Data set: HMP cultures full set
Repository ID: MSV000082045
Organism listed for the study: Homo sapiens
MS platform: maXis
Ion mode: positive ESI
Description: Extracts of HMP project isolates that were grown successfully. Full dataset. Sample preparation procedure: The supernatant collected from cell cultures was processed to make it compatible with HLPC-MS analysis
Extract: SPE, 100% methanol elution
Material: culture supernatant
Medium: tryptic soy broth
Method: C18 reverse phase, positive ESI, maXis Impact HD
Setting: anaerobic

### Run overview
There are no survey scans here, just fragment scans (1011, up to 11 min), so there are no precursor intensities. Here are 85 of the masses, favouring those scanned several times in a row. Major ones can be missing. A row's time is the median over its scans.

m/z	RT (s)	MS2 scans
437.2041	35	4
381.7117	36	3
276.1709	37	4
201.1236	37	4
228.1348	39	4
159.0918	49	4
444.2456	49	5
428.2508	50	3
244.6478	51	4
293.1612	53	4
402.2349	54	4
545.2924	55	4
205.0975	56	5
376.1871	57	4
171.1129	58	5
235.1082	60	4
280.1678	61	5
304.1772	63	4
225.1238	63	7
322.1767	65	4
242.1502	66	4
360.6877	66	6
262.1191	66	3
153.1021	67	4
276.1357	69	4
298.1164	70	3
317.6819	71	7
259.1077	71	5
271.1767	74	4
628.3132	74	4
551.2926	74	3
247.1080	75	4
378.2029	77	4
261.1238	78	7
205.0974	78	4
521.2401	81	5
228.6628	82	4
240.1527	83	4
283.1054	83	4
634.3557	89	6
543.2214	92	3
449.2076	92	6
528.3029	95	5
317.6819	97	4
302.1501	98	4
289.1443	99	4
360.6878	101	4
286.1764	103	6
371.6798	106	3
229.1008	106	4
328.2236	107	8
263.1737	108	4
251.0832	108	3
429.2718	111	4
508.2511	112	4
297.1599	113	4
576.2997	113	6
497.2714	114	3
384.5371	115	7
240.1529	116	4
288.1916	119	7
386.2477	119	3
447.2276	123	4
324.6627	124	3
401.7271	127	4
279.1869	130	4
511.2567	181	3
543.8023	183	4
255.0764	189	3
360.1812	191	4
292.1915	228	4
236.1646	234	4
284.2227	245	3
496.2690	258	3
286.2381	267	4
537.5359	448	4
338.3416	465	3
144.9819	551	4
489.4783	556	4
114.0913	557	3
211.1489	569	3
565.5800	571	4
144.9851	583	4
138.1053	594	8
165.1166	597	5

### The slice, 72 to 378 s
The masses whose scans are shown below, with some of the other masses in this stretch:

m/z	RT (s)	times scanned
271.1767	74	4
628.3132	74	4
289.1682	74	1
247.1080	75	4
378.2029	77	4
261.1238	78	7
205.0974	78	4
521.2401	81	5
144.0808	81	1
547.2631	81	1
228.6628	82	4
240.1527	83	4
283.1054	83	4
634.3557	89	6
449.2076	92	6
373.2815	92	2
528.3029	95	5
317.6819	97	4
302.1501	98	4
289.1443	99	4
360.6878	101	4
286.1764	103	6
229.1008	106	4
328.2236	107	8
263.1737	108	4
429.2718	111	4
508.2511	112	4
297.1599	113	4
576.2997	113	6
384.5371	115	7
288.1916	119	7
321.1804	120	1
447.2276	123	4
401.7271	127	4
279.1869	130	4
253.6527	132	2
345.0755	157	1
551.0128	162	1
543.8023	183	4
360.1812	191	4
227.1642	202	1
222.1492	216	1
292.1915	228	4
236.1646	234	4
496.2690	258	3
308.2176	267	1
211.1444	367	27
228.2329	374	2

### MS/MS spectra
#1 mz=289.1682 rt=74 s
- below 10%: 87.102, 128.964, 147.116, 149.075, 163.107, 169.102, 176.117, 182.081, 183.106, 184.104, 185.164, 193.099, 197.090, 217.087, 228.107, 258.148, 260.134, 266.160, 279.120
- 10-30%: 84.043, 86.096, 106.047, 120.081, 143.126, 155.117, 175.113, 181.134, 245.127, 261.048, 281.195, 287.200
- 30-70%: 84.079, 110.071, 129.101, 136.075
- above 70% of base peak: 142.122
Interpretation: By mass alone: 169.102 C13H13+, 120.081 C8H10N+, 86.096 C5H12N+. Often a marker: 86.096 (leucine or isoleucine immonium); isomers are possible.

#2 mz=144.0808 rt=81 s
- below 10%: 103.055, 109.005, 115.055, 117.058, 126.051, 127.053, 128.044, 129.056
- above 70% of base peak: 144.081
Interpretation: Peaks explained: 127.053 C10H7+, 115.055 C9H7+. The ion is C10H10N+.

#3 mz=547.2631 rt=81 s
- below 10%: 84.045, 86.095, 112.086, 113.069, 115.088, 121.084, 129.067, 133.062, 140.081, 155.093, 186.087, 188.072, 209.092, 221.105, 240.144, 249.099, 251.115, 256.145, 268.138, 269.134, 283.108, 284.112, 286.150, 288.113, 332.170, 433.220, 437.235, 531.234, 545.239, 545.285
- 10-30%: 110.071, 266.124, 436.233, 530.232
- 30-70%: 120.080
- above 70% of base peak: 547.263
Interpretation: Ion C24H35N8O7+, likely [M+H]+ of C24H34N8O7; structure open. Likely class: Polypeptides. This scan alone may not settle the call.
Ranked candidates for C24H34N8O7 [M+H]+: N=C(N)NCCCC(NC(=O)C1CCC(=O)N1)C(=O)NC(Cc1ccccc1)C(=O)NC(CC(N)=O)C(=O)O (in silico): 14%; none of these: 86%

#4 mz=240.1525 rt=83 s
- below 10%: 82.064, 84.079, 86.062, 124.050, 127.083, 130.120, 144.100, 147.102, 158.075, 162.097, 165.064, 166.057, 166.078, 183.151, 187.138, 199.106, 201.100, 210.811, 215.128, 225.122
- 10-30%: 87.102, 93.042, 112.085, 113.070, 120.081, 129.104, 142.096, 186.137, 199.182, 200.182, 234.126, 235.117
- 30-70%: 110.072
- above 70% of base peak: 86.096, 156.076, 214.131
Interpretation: By mass alone: 120.081 C8H10N+, 86.096 C5H12N+. Often a marker: 86.096 (leucine or isoleucine immonium); isomers are possible.

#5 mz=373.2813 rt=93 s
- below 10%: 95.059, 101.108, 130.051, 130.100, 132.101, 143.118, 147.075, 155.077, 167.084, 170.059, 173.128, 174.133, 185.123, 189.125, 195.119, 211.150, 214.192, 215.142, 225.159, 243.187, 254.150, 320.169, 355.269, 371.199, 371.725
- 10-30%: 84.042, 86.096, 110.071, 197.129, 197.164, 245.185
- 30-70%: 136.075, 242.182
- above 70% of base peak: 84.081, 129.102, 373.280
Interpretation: Tentatively Lys-Ile-Leu, CCC(C)C(NC(=O)C(N)CCCCN)C(=O)NC(CC(C)C)C(=O)O or a related isomer (C18H36N4O4, [M+H]+).

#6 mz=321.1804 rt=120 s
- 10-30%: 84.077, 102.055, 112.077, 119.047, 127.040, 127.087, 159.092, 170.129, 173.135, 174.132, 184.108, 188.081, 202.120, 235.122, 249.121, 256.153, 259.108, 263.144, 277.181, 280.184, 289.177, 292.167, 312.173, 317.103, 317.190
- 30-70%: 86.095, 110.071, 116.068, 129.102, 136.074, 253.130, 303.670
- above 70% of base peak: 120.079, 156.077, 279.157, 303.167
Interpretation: By mass alone: 127.087 C6H11N2O+, 102.055 C4H8NO2+, 86.095 C5H12N+. Often a marker: 86.095 (leucine or isoleucine immonium); isomers are possible.

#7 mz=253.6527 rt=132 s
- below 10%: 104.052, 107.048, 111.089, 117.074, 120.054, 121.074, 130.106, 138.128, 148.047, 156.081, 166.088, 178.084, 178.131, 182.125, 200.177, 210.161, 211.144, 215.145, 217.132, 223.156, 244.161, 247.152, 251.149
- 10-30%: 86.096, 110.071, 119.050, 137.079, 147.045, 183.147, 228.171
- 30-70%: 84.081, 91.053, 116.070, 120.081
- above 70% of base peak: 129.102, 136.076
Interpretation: Unknown.

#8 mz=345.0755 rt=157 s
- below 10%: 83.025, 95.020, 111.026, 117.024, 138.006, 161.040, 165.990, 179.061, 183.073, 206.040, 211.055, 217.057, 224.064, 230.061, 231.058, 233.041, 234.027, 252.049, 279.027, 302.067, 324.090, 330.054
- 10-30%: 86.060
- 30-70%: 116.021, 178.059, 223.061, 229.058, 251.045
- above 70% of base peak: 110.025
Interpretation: By mass alone: 110.025 C5H4NO2+, 86.060 C4H8NO+. Ranked ion formulas (unconfirmed): C13H17N2O7S+, score 0.21.

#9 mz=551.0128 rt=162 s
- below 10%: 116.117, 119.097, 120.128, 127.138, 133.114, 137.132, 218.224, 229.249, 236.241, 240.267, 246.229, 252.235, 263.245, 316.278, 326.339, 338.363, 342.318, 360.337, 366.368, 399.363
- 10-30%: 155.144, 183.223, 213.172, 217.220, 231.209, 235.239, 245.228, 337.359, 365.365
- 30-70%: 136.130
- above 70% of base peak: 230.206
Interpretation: By mass alone: 155.144 C10H19O+, 116.117 C5H14N3+.

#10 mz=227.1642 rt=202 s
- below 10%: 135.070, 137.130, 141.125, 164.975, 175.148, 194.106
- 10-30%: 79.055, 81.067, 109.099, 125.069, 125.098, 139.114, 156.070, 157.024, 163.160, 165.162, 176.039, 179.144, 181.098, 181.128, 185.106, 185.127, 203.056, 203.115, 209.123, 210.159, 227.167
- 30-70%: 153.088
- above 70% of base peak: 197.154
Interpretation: Losses from the precursor: CH2O to 197.154. Fragment formulas: 197.154 C12H21O2+, 179.144 C12H19O+, 79.055 C6H7+. Ion C13H23O3+, likely [M+H]+ of C13H22O3; structure open. Some main peaks are unassigned, so the spectrum may be mixed.

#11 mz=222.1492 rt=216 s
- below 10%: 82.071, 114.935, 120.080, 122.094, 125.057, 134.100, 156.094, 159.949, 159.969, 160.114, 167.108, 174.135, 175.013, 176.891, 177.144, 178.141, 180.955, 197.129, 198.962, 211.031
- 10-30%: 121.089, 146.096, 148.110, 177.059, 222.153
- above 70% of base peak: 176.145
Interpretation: The ion is C13H20NO2+.

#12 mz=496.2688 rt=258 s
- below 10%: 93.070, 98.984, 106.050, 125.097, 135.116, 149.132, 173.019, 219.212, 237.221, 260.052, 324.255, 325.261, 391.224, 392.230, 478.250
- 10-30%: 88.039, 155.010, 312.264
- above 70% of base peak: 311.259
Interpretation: Peaks explained: 391.224 C19H36O6P+, 324.255 C19H34NO3+, 311.259 C19H35O3+, 155.010 C3H8O5P+, 106.050 C3H8NO3+, 88.039 C3H6NO2+. Tentatively the lipid LPS 16:1 (C22H42NO9P, [M+H]+).

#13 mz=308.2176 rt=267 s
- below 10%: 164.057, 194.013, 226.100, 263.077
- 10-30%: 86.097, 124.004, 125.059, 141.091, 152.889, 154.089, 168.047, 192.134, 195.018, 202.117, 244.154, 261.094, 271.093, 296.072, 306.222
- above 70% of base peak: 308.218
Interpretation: Ion formula probably C16H31NNaO3+. Another ion of the same compound would help confirm this.

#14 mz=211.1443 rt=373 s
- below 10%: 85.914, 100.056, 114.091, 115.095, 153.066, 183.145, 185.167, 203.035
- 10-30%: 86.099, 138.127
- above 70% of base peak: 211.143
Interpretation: The ion is C11H19N2O2+.

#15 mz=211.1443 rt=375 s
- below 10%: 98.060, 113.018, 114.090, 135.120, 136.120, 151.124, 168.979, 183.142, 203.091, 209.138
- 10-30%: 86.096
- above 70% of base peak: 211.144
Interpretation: Losses from the precursor: C2H4O2 to 151.124. Ion C11H19N2O2+, likely [M+H]+ of C11H18N2O2; structure open.

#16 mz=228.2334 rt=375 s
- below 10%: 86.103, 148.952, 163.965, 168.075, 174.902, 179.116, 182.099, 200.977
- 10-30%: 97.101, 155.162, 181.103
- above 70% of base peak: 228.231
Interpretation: Ion formula probably C14H30NO+. This scan alone may not settle the call.

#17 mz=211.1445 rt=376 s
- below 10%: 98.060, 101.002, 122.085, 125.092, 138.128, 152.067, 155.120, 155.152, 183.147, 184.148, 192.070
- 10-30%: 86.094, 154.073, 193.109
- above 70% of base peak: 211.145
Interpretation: Ion C11H19N2O2+, likely [M+H]+ of C11H18N2O2; structure open.

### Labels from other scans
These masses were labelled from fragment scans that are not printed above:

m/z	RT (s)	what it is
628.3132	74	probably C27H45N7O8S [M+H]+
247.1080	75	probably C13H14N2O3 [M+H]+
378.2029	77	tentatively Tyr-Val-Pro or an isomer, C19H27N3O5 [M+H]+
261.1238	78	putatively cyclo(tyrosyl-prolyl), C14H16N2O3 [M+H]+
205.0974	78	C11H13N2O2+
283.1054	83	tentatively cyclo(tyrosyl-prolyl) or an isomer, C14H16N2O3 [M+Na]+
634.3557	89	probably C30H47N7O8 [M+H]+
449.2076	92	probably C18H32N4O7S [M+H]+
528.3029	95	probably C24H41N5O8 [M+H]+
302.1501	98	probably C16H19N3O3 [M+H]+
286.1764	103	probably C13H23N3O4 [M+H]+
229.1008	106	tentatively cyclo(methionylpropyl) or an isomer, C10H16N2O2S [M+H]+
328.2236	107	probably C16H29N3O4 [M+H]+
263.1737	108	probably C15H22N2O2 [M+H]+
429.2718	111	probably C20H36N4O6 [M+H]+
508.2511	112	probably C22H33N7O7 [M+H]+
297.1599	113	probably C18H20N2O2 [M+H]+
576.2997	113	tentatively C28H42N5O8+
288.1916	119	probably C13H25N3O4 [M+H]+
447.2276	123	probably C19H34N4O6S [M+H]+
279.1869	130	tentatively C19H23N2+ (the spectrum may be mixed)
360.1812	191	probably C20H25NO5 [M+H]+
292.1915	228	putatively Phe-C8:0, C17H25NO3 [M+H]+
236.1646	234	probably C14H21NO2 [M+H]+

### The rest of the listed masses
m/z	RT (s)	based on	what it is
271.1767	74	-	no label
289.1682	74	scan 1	no label
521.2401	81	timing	probably [2M+H]+ of the molecule that gives 261.1238 (putatively cyclo(tyrosyl-prolyl))
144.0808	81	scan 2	probably C10H10N+
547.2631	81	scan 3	probably C24H34N8O7 [M+H]+
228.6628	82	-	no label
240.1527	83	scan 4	no label
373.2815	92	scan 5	tentatively Lys-Ile-Leu or an isomer, C18H36N4O4 [M+H]+
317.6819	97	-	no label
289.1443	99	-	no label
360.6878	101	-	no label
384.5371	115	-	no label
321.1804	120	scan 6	no label
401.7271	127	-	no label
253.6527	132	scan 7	no label
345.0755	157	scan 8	no label
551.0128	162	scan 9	no label
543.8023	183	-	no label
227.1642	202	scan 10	probably C13H22O3 [M+H]+ (the spectrum may be mixed)
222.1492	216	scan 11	probably C13H20NO2+
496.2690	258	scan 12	tentatively LPS 16:1, C22H42NO9P [M+H]+
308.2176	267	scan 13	tentatively C16H31NNaO3+
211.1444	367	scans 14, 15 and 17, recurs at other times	probably C11H18N2O2 [M+H]+ (perhaps background, or a peak's tail)
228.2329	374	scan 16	tentatively C14H30NO+

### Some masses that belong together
- At 78 s, 2 masses probably come from one molecule, putatively cyclo(tyrosyl-prolyl) (C14H16N2O3): 261.1238 [M+H]+ and 521.2401 [2M+H]+.